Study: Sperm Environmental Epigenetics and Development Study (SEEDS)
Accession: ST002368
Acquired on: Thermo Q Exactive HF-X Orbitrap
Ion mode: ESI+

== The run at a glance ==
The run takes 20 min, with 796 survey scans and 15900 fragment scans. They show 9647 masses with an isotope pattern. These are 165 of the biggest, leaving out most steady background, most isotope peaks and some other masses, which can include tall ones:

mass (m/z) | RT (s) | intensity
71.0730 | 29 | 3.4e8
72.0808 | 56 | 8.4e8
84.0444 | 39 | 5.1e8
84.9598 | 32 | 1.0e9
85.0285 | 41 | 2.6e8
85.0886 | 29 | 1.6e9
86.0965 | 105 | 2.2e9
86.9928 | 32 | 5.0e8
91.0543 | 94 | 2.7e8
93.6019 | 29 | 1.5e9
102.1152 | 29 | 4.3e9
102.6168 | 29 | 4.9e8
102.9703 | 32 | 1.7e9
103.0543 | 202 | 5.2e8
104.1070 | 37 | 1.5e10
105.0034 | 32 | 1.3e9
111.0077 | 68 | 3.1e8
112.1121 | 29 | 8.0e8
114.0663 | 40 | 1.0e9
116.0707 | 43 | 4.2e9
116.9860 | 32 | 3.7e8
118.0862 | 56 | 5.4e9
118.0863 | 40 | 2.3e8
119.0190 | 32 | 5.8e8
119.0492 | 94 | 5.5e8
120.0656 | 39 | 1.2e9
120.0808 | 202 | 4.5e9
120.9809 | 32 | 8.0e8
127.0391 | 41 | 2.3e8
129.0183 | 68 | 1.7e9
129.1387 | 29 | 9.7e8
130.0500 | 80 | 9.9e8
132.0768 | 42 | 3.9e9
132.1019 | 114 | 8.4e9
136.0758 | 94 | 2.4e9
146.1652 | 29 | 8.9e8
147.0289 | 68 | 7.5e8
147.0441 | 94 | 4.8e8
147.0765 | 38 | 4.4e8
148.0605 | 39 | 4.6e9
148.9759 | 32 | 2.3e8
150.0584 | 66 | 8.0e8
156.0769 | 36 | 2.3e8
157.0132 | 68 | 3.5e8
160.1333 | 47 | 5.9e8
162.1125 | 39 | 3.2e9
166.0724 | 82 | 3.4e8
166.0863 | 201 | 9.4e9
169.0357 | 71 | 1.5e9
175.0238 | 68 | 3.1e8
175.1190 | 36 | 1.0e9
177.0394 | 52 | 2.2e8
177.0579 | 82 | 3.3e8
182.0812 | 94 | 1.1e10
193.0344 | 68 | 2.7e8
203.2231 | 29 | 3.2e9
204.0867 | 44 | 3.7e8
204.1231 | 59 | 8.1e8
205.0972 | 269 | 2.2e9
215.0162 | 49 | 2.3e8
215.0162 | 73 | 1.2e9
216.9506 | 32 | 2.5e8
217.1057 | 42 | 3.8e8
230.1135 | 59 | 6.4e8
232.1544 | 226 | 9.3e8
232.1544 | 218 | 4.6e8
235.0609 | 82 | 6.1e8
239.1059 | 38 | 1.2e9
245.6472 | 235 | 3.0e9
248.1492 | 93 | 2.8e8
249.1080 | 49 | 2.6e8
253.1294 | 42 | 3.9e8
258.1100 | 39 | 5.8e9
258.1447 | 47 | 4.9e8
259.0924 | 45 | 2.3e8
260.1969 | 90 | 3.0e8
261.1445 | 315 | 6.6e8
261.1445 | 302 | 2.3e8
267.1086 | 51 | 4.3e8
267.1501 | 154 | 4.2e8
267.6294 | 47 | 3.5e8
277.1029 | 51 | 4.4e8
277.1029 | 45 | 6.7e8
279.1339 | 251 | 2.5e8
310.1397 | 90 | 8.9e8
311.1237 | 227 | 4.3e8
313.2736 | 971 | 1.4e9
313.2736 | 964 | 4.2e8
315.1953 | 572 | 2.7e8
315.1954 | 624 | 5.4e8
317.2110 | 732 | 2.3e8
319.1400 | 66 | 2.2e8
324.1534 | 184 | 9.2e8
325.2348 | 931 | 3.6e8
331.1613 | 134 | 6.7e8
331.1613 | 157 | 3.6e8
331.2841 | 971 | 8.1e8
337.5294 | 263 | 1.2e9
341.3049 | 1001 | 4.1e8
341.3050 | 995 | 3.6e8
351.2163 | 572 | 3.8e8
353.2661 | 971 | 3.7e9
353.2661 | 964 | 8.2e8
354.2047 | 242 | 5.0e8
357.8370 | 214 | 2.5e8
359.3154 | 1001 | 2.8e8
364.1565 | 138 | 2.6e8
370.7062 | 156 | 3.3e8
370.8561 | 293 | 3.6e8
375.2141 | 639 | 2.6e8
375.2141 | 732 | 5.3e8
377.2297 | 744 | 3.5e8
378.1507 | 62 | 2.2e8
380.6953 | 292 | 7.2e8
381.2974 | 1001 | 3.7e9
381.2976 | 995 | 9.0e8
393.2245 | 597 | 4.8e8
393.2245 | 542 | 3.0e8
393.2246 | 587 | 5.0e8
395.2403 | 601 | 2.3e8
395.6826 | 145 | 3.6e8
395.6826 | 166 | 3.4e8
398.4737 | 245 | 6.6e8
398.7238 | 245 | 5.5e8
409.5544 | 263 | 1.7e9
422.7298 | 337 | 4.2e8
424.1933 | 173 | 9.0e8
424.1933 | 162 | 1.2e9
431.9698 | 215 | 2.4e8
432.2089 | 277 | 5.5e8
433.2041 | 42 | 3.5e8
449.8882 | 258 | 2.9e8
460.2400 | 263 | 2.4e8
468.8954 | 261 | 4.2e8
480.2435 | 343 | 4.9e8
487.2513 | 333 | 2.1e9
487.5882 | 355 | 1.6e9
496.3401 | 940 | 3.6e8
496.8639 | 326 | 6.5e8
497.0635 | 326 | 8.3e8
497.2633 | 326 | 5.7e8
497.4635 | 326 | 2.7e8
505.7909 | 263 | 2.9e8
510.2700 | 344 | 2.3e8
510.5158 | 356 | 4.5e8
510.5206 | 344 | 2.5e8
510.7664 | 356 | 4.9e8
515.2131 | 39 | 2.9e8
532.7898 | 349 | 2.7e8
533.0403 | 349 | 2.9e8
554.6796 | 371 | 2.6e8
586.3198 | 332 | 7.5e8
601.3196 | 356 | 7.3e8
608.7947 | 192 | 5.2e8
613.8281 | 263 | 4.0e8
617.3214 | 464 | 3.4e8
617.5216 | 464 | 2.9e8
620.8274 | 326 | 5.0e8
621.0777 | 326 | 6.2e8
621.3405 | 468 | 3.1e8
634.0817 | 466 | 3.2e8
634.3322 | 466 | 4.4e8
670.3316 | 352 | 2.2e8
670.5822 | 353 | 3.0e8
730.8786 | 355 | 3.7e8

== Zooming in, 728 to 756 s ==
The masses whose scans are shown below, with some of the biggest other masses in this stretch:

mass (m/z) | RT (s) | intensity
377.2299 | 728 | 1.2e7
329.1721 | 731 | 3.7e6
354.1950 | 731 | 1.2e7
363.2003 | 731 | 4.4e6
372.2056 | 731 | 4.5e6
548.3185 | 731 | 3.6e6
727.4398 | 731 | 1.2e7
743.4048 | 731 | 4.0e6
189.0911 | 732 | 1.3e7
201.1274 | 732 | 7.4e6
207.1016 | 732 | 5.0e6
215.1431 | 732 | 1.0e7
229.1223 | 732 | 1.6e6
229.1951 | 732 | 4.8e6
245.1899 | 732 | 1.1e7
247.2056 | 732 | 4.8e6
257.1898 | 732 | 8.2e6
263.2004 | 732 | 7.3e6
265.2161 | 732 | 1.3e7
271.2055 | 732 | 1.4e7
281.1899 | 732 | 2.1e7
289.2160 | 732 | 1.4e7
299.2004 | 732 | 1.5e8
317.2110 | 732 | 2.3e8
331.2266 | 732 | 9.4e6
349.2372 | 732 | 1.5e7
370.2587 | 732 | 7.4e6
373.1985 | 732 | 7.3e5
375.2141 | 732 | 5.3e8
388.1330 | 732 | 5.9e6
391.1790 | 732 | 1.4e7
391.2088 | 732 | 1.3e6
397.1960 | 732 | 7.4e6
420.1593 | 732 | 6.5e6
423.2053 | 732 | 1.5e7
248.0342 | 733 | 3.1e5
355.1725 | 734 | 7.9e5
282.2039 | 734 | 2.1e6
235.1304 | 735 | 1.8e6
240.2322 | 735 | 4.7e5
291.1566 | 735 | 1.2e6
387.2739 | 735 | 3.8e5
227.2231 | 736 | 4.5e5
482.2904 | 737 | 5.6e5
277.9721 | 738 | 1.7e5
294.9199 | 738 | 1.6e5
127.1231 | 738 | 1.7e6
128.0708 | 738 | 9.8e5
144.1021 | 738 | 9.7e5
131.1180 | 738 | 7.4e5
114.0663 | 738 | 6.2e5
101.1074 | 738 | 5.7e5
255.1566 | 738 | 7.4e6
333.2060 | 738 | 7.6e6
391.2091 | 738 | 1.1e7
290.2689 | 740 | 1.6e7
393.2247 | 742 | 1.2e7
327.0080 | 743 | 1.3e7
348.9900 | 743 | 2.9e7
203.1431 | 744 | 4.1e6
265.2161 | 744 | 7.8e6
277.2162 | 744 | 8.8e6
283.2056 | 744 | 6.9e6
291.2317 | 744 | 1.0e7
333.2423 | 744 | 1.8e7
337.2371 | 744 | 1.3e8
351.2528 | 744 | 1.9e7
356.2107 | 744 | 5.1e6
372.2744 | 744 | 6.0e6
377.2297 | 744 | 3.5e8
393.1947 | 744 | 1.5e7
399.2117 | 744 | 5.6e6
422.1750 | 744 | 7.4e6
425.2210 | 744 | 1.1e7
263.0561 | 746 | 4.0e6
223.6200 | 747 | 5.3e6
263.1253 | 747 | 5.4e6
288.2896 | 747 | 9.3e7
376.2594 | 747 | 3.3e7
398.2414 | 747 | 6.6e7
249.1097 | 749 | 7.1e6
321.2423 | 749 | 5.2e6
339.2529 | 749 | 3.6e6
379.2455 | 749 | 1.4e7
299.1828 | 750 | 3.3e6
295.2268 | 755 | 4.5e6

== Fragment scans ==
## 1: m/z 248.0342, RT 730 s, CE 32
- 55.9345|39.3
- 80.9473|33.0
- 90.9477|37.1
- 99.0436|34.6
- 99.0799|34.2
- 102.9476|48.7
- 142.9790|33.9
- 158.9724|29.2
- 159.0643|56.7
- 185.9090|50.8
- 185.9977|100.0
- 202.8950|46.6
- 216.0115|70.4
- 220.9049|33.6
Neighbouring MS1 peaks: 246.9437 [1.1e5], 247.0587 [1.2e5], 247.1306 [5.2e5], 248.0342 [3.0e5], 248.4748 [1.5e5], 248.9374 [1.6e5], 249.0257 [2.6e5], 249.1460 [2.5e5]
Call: Likely inorganic or metal-containing ion. The spectrum may be mixed.

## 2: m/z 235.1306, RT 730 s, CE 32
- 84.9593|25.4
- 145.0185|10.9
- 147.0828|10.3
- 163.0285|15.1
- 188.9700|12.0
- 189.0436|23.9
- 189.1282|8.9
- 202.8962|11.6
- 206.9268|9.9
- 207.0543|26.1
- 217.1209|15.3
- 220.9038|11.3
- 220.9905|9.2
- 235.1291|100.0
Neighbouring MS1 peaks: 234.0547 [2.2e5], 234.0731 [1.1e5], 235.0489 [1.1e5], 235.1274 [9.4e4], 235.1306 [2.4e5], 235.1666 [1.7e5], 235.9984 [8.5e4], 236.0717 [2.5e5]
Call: Precursor loses H2O to 217.1209. The spectrum may be mixed.

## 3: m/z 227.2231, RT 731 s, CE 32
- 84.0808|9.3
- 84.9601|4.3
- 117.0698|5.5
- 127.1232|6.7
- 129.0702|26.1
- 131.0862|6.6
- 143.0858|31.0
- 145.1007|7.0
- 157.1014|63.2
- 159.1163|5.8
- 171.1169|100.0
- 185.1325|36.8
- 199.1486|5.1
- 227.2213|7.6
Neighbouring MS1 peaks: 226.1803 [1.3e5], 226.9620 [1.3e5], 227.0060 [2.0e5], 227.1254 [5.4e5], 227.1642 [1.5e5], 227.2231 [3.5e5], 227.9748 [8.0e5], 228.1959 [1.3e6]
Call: Best ion formula, uncertain: C12H27N4+. This spectrum alone may not be enough to confirm it. Some main peaks are unassigned, so the spectrum may be mixed. The spectrum may be mixed.

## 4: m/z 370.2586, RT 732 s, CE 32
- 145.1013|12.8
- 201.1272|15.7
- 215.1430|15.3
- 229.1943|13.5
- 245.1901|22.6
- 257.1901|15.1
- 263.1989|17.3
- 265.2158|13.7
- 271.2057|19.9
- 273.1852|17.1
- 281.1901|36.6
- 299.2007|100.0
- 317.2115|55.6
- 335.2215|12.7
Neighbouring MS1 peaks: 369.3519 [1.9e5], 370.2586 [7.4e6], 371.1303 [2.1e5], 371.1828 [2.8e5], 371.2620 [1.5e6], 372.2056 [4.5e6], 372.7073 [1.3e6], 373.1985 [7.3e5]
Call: [M+NH4]+ of C20H32O5; probably Prostaglandin E2, CCCCCC(O)C=CC1C(O)CC(=O)C1CC=CCCCC(=O)O or a near isomer. Likely class: Fatty Acyls.
Peak formulas, by exact mass: 145.1013 C11H13+; 201.1272 C14H17O+; 245.1901 C17H25O+; 257.1901 C18H25O+; 265.2158 C17H29O2+; 271.2057 C19H27O+; 273.1852 C18H25O2+; 281.1901 C20H25O+; 299.2007 C20H27O2+; 317.2115 C20H29O3+ (loss of 2 H2O + NH3); 335.2215 C20H31O4+ (loss of H2O + NH3)
Ranked candidates for C20H32O5 [M+NH4]+: Prostaglandin E2, CCCCCC(O)C=CC1C(O)CC(=O)C1CC=CCCCC(=O)O (0.48); CCCCCC=CCC1C(=O)CC(O)C1C=CC(O)CCCC(=O)O (0.09); none of these (0.43)

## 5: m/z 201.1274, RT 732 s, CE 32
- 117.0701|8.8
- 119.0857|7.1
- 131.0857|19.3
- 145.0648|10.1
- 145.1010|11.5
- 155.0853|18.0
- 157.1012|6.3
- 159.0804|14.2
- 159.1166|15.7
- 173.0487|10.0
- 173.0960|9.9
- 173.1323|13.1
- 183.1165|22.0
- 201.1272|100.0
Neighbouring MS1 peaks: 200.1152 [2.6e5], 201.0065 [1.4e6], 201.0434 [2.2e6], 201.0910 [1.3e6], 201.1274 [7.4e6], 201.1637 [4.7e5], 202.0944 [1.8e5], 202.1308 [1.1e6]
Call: Elutes with scan 4, which has this ion among its fragments, so it may be a piece broken off in the ion source. From this scan alone: Composition C14H17O+; not identified further.
Peak formulas, by exact mass: 117.0701 C9H9+ (loss of C5H8O); 119.0857 C9H11+ (loss of C5H6O); 131.0857 C10H11+ (loss of C4H6O); 145.0648 C10H9O+ (loss of C4H8); 145.1010 C11H13+ (loss of C3H4O); 155.0853 C12H11+ (loss of C2H6O); 157.1012 C12H13+ (loss of C2H4O); 159.0804 C11H11O+ (loss of C3H6); 159.1166 C12H15+ (loss of C2H2O); 173.0960 C12H13O+ (loss of C2H4); 173.1323 C13H17+ (loss of CO); 183.1165 C14H15+ (loss of H2O); 201.1272 C14H17O+ precursor

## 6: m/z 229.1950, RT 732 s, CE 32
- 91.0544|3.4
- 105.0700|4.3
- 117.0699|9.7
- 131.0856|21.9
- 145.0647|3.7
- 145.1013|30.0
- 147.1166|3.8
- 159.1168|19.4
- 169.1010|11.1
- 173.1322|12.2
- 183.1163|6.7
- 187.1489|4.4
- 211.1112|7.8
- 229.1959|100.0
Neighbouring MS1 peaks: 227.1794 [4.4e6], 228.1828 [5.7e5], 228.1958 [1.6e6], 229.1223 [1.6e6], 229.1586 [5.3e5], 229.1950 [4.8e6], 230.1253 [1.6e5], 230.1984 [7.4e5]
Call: Composition C17H25+; not identified further.
Peak formulas, by exact mass: 91.0544 C7H7+; 105.0700 C8H9+; 117.0699 C9H9+; 131.0856 C10H11+ (loss of C7H14); 145.1013 C11H13+ (loss of C6H12); 147.1166 C11H15+ (loss of C6H10); 159.1168 C12H15+ (loss of C5H10); 173.1322 C13H17+ (loss of C4H8); 187.1489 C14H19+ (loss of C3H6); 229.1959 C17H25+ precursor

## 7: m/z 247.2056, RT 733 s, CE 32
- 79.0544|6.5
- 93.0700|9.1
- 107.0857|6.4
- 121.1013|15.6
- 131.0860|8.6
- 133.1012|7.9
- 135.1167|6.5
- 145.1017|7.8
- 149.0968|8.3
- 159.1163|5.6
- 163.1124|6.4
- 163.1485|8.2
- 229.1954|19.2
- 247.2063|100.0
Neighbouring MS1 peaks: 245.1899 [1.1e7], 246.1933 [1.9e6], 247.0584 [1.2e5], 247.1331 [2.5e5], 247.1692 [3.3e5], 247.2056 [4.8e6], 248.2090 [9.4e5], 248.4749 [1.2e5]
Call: Composition C17H27O+; not identified further.
Peak formulas, by exact mass: 79.0544 C6H7+; 93.0700 C7H9+; 107.0857 C8H11+; 121.1013 C9H13+; 131.0860 C10H11+; 133.1012 C10H13+; 135.1167 C10H15+; 145.1017 C11H13+; 149.0968 C10H13O+ (loss of C7H14); 159.1163 C12H15+ (loss of C5H12O); 163.1124 C11H15O+ (loss of C6H12); 163.1485 C12H19+ (loss of C5H8O); 229.1954 C17H25+ (loss of H2O); 247.2063 C17H27O+ precursor

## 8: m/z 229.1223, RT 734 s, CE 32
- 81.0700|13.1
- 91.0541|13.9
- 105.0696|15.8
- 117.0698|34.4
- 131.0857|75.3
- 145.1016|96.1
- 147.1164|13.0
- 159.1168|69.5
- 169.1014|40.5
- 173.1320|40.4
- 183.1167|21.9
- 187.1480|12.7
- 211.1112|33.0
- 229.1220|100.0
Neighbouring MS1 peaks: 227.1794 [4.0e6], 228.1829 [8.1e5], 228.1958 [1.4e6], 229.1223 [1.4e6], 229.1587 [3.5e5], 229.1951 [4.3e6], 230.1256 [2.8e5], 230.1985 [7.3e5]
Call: Composition C15H17O2+; not identified further.
Peak formulas, by exact mass: 81.0700 C6H9+; 91.0541 C7H7+; 105.0696 C8H9+; 117.0698 C9H9+; 131.0857 C10H11+ (loss of C5H6O2); 145.1016 C11H13+ (loss of C4H4O2); 147.1164 C11H15+ (loss of C4H2O2); 159.1168 C12H15+ (loss of C3H2O2); 169.1014 C13H13+ (loss of C2H4O2); 173.1320 C13H17+ (loss of C2O2); 183.1167 C14H15+ (loss of CH2O2); 211.1112 C15H15O+ (loss of H2O); 229.1220 C15H17O2+ precursor

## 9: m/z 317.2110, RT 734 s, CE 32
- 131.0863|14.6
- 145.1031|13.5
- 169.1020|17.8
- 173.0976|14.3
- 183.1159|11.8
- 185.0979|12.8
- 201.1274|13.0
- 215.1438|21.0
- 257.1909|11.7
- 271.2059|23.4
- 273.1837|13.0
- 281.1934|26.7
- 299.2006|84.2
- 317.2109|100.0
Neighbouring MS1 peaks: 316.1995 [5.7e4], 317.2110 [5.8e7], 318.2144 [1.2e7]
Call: Elutes with scan 4, and together they fit one molecule, C20H32O5, as [M+NH4]+ there and [M+H-2H2O]+ here. That would make the ion C20H29O3+.
Peak formulas, by exact mass: 131.0863 C10H11+; 169.1020 C13H13+; 201.1274 C14H17O+; 215.1438 C15H19O+; 257.1909 C18H25O+ (loss of C2H4O2); 271.2059 C19H27O+ (loss of CH2O2); 299.2006 C20H27O2+ (loss of H2O); 317.2109 C20H29O3+ precursor

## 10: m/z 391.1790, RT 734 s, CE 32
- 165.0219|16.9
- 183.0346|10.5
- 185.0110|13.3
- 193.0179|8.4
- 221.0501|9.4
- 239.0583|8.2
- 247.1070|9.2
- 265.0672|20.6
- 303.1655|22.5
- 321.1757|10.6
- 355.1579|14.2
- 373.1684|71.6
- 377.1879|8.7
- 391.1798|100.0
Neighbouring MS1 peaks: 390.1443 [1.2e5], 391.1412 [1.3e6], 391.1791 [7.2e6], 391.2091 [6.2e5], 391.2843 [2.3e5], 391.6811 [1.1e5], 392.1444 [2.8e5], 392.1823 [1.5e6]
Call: Likely metal adduct ion.

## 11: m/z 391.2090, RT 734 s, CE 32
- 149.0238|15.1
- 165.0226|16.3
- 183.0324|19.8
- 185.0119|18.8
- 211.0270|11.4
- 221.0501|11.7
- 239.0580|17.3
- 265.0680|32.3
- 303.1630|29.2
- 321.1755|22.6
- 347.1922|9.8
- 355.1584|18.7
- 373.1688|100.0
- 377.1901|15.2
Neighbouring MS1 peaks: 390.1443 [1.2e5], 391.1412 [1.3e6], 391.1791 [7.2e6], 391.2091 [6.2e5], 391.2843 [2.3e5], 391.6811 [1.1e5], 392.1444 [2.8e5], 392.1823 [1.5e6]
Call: Best ion formula, uncertain: C20H32NaO6+. A better scan would help confirm this. Some main peaks are unassigned, so the spectrum may be mixed. The spectrum may be mixed.

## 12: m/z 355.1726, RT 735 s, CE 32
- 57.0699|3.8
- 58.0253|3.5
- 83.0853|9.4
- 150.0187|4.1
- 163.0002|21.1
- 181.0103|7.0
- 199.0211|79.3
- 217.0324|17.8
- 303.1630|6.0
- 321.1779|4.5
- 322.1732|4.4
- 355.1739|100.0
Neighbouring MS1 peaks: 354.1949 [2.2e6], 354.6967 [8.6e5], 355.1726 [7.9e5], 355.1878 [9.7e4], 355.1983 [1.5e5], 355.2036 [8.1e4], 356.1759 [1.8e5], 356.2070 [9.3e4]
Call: Ion C16H28NaO7+, likely [M+Na]+ of C16H28O7; structure open. Likely class: Organooxygen compounds.
Peak formulas, by exact mass: 57.0699 C4H9+; 83.0853 C6H11+; 181.0103 C6H6NaO5+; 199.0211 C6H8NaO6+; 217.0324 C6H10NaO7+; 355.1739 C16H28NaO7+ precursor
Ranked candidates for C16H28O7 [M+Na]+: CC1CCC(C(C)C)C(OC2OC(C(=O)O)C(O)C(O)C2O)C1 (0.42); none of these (0.58)

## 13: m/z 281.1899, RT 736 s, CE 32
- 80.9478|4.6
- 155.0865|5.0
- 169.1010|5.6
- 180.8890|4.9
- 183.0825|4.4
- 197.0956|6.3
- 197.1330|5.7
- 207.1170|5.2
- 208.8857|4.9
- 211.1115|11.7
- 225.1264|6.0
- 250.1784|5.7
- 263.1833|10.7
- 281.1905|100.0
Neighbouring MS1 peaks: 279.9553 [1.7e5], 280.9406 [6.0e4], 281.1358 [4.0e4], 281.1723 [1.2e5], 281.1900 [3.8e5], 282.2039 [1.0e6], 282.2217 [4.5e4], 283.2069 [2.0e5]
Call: Composition C20H25O+; not identified further. A better scan would help confirm this.

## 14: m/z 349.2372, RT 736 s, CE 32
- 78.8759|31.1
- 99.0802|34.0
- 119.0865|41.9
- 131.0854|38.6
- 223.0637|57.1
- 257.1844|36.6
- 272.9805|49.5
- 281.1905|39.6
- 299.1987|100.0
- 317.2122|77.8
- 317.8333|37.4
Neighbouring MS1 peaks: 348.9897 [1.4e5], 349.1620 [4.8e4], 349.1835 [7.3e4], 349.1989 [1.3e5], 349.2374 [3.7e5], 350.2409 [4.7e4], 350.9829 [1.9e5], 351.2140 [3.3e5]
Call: Composition C21H33O4+; not identified further. A better scan would help confirm this. The spectrum may be mixed.

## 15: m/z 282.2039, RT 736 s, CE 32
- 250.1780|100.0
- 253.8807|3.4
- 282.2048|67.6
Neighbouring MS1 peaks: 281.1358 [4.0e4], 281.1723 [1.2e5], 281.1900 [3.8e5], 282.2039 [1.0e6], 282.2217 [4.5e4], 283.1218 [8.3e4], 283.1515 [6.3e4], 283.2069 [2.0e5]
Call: Candidate ion formulas, none certain: C14H29NNaO3+, score 0.10. Precursor loses CH4O to 250.1780.

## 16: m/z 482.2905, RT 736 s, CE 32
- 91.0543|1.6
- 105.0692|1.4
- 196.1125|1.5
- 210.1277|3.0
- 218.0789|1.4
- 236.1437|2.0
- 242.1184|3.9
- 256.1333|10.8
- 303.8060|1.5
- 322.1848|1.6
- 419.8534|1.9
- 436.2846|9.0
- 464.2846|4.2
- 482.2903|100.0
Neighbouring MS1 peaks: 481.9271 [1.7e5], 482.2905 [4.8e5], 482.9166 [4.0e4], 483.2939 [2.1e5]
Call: Composition C29H40NO5+; not identified further.
Peak formulas, by exact mass: 91.0543 C7H7+; 105.0692 C8H9+; 196.1125 C14H14N+; 210.1277 C15H16N+; 236.1437 C17H18N+; 242.1184 C15H16NO2+; 256.1333 C16H18NO2+; 436.2846 C28H38NO3+ (loss of CH2O2); 482.2903 C29H40NO5+ precursor

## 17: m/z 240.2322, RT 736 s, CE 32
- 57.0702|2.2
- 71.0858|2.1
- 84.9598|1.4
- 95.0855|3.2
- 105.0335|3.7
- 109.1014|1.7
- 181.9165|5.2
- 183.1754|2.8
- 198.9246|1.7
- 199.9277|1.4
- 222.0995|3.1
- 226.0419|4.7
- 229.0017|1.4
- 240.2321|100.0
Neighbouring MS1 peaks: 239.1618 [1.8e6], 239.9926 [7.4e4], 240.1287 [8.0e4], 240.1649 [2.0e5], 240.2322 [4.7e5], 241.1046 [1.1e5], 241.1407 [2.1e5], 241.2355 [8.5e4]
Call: Composition C15H30NO+; not identified further. A better scan would help confirm this. The spectrum may be mixed.

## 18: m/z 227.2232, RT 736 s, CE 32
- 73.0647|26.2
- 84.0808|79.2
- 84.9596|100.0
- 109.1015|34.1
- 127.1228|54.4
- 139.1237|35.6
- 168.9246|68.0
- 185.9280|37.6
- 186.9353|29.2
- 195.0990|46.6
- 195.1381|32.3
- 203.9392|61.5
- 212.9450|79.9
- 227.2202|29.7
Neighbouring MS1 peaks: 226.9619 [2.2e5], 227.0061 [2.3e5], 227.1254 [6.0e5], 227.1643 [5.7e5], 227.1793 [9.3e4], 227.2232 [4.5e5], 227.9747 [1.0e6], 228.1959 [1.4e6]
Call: Best ion formula, uncertain: C12H27N4+. This spectrum alone may not be enough to confirm it. Some main peaks are unassigned, so the spectrum may be mixed. The spectrum may be mixed.

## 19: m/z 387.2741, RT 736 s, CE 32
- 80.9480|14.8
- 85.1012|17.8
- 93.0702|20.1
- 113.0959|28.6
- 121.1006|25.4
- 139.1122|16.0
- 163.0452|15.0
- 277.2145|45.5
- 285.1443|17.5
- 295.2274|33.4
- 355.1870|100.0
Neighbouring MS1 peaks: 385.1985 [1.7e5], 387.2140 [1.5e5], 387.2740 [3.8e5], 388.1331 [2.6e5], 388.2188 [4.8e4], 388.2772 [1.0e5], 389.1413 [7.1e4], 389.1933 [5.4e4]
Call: Composition C21H39O6+; not identified further. A better scan would help confirm this.

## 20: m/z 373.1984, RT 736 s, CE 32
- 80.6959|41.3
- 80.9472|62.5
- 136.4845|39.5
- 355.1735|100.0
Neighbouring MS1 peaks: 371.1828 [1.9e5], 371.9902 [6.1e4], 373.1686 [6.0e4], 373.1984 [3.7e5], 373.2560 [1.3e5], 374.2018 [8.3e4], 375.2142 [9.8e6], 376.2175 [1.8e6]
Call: Best ion formula, uncertain: C20H30NaO5+. This ion alone may not settle the call.

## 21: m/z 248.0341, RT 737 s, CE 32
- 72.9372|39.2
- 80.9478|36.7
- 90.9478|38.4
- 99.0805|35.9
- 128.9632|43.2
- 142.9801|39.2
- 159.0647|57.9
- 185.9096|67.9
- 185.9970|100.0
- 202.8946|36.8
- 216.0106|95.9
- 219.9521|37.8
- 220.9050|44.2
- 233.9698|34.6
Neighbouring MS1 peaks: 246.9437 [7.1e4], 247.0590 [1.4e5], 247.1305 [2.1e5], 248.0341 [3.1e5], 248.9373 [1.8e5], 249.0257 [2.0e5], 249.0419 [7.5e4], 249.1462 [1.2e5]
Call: Likely inorganic or metal-containing ion.

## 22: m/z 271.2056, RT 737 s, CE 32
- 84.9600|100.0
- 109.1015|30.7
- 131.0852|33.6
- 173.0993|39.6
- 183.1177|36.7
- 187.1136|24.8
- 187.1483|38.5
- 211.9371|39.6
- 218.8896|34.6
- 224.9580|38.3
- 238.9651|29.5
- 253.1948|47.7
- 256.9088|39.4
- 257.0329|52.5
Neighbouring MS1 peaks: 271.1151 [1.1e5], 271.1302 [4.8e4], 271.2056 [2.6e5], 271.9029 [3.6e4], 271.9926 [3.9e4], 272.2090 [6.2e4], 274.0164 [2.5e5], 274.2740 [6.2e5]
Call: Elutes with scan 4, which has this ion among its fragments, so it may be a piece formed before the scan. From this scan alone: Precursor loses H2O to 253.1948. Low-mass fragments fit 131.0852 C10H11+, 109.1015 C8H13+.

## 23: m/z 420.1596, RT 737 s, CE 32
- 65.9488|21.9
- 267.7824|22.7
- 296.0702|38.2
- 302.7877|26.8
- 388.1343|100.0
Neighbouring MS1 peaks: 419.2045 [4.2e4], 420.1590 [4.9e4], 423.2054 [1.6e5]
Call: Likely iron adduct ion: FeC18H35NO4Cl+. A better scan would help confirm this.

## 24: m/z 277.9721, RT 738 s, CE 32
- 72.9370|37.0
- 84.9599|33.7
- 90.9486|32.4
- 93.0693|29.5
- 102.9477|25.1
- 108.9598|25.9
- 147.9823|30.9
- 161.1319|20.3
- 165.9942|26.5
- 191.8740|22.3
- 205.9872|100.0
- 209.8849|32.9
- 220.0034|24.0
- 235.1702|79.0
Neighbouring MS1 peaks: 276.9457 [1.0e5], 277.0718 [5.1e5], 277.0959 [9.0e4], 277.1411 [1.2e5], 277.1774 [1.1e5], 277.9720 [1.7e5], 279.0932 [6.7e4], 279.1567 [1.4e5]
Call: Likely inorganic or metal-containing ion.

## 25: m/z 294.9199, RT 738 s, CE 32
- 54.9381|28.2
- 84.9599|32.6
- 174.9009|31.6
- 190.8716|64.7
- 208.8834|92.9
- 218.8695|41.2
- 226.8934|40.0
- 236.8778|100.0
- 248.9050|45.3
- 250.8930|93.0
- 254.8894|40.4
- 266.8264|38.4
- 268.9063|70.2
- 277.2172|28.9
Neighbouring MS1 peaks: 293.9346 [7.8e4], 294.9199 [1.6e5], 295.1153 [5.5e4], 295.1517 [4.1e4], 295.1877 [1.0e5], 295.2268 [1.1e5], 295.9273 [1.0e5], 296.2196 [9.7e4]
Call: Likely inorganic or metal-containing ion. The spectrum may be mixed.

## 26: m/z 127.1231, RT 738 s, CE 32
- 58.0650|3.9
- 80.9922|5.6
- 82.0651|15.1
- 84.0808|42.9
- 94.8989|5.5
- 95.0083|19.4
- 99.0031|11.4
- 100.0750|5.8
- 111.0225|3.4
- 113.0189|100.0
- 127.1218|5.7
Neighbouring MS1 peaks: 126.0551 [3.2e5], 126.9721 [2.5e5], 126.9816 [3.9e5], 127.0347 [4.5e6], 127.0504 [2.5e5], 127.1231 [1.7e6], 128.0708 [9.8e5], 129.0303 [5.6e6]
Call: Best ion formula, uncertain: C7H15N2+. This spectrum alone may not be enough to confirm it. Some main peaks are unassigned, so the spectrum may be mixed. The spectrum may be mixed.

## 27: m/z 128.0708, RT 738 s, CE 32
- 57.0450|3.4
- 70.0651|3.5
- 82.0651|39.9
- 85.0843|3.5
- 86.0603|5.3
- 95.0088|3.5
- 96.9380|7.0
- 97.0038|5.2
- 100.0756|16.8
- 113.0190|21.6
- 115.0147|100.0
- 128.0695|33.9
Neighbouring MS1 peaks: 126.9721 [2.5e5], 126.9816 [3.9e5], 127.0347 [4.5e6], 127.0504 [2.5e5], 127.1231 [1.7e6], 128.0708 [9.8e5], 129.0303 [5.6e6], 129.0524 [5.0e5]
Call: Composition C6H10NO2+; not identified further. Some main peaks are unassigned, so the spectrum may be mixed.

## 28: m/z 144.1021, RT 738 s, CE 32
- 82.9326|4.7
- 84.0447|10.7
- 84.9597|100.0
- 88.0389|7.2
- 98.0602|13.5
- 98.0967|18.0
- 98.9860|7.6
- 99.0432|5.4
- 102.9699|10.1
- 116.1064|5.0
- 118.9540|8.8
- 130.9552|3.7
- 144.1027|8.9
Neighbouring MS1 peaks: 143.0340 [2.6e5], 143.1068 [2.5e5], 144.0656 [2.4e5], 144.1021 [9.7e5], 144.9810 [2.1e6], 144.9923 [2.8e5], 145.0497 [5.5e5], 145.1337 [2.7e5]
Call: Composition C7H14NO2+; not identified further. Some main peaks are unassigned, so the spectrum may be mixed.

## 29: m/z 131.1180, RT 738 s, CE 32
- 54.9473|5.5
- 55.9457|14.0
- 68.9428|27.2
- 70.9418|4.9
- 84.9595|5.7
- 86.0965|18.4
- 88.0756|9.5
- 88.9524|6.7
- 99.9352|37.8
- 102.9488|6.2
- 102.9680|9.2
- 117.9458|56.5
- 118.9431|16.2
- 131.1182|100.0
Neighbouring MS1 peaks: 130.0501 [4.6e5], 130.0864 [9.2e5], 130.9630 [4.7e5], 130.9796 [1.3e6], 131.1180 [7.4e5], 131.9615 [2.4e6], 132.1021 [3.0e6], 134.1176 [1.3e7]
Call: Likely inorganic or metal-containing ion. The spectrum may be mixed.

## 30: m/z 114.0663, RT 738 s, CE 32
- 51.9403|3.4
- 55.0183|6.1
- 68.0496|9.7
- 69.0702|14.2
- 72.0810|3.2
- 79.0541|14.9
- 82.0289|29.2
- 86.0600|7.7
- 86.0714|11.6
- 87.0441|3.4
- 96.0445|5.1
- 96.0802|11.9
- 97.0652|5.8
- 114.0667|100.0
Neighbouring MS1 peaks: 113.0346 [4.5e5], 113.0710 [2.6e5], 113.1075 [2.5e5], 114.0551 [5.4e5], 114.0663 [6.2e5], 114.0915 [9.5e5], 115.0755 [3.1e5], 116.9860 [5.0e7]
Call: Composition C4H8N3O+; not identified further. The spectrum may be mixed.

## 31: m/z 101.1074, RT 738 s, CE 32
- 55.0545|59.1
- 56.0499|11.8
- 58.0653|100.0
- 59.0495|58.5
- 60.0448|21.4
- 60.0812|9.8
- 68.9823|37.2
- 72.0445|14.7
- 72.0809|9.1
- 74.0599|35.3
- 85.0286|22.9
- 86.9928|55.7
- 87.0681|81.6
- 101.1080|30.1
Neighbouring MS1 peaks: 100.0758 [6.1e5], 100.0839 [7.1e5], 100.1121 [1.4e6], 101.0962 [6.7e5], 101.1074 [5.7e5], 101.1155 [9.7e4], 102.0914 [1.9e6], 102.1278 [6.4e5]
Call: Composition C5H13N2+; not identified further. This ion alone may not settle the call. Some main peaks are unassigned, so the spectrum may be mixed. The spectrum may be mixed.

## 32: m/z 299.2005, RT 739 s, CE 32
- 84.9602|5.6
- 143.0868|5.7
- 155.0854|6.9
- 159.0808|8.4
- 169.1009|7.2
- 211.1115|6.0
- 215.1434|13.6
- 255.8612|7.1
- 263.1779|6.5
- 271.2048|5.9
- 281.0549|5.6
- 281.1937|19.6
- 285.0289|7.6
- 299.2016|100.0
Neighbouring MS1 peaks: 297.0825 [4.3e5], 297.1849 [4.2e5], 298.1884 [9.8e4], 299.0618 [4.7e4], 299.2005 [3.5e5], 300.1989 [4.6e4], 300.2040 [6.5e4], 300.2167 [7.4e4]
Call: Composition C20H27O2+; not identified further. A better scan would help confirm this.

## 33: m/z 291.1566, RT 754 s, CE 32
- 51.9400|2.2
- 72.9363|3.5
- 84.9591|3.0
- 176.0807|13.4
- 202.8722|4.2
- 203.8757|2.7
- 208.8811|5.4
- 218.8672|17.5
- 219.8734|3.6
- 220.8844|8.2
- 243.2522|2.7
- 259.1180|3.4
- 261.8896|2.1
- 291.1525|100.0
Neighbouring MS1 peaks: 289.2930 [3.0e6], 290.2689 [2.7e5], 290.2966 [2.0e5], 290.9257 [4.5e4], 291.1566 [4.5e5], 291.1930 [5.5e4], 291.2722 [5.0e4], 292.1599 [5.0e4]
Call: Likely inorganic or metal-containing ion.

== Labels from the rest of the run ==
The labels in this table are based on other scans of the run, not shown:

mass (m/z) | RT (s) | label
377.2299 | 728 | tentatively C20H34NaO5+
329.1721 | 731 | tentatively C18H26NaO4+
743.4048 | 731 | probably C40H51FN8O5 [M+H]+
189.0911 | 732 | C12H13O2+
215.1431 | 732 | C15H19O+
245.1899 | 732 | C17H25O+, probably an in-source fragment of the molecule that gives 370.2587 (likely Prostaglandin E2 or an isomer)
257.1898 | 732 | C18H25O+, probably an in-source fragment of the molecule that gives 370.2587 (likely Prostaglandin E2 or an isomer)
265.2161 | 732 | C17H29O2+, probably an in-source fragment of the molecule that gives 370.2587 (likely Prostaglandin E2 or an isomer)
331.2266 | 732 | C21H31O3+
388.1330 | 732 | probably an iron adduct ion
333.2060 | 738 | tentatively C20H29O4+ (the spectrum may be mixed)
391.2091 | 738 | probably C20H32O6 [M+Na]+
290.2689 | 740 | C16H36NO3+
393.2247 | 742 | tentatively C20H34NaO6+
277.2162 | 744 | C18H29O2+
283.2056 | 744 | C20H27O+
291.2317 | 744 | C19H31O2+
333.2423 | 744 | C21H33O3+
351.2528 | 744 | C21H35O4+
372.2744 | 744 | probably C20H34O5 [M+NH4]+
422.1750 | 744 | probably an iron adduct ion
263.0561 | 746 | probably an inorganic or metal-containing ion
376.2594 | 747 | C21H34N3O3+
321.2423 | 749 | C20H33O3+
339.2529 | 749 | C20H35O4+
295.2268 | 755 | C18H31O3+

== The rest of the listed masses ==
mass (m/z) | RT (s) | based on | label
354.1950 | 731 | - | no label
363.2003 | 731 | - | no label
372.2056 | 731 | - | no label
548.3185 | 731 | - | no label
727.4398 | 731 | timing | probably [2M+Na]+ of the molecule that gives 370.2587 (likely Prostaglandin E2 or an isomer)
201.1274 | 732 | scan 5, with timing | C14H17O+, probably an in-source fragment of the molecule that gives 370.2587 (likely Prostaglandin E2 or an isomer)
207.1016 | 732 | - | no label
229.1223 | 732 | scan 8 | C15H17O2+
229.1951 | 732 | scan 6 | C17H25+
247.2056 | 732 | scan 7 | C17H27O+
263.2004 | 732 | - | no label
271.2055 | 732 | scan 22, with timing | probably an in-source fragment of the molecule that gives 370.2587 (likely Prostaglandin E2 or an isomer)
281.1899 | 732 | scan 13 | probably C20H25O+
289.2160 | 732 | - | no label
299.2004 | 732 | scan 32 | probably C20H27O2+
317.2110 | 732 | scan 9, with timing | probably [M+H-2H2O]+ of the molecule that gives 370.2587 (likely Prostaglandin E2 or an isomer)
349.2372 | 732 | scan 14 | probably C21H33O4+ (the spectrum may be mixed)
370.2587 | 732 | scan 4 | likely Prostaglandin E2 or an isomer, C20H32O5 [M+NH4]+
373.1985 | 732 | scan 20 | tentatively C20H30NaO5+
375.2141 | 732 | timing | probably [M+Na]+ of the molecule that gives 370.2587 (likely Prostaglandin E2 or an isomer)
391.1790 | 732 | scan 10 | probably a metal adduct ion
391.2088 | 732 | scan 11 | tentatively C20H32NaO6+ (the spectrum may be mixed)
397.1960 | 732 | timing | probably [M+2Na-H]+ of the molecule that gives 370.2587 (likely Prostaglandin E2 or an isomer)
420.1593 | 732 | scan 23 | probably an iron adduct ion
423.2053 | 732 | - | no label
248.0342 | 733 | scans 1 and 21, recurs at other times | probably an inorganic or metal-containing ion (perhaps background, or a peak's tail)
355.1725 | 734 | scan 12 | probably C16H28O7 [M+Na]+
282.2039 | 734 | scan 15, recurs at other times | no label (perhaps background, or a peak's tail)
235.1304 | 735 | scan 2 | no label
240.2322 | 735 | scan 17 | probably C15H30NO+ (the spectrum may be mixed)
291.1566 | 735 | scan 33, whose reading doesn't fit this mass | no label
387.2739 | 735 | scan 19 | probably C21H39O6+
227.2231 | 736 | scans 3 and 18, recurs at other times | tentatively C12H27N4+ (the spectrum may be mixed) (perhaps background, or a peak's tail)
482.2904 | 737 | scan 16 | C29H40NO5+
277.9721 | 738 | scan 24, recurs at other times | probably an inorganic or metal-containing ion (perhaps background, or a peak's tail)
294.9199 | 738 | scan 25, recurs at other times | probably an inorganic or metal-containing ion (perhaps background, or a peak's tail)
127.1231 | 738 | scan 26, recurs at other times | tentatively C7H15N2+ (the spectrum may be mixed) (perhaps background, or a peak's tail)
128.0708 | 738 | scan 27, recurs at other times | probably C6H10NO2+ (the spectrum may be mixed) (perhaps background, or a peak's tail)
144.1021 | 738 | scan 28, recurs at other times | probably C7H14NO2+ (the spectrum may be mixed) (perhaps background, or a peak's tail)
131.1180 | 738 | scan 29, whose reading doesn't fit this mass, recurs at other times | no label (perhaps background, or a peak's tail)
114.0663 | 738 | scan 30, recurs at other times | probably C4H8N3O+ (the spectrum may be mixed) (perhaps background, or a peak's tail)
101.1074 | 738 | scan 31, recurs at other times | probably C5H13N2+ (the spectrum may be mixed) (perhaps background, or a peak's tail)
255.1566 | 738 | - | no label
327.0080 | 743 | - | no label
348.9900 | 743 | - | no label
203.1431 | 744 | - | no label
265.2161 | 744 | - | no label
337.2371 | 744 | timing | probably [M+H-H2O]+ of the molecule that gives 372.2744 (C20H34O5)
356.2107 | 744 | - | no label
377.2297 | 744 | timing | probably [M+Na]+ of the molecule that gives 372.2744 (C20H34O5)
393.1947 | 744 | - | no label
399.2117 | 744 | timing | probably [M+2Na-H]+ of the molecule that gives 372.2744 (C20H34O5)
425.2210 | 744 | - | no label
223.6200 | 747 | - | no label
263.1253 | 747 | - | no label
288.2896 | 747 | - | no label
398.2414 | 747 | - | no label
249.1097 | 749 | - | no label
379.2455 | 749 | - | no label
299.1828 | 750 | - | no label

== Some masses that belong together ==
- At 732 s, 10 masses probably come from one molecule, likely Prostaglandin E2 or an isomer (C20H32O5): 370.2587 [M+NH4]+, 375.2141 [M+Na]+, 317.2110 [M+H-2H2O]+, 397.1960 [M+2Na-H]+, 727.4398 [2M+Na]+, 201.1274 fragment, 245.1899 fragment, 257.1898 fragment, 265.2161 fragment and 271.2055 fragment.
- At 744 s, 4 masses probably come from one molecule, C20H34O5: 372.2744 [M+NH4]+, 377.2297 [M+Na]+, 337.2371 [M+H-H2O]+ and 399.2117 [M+2Na-H]+.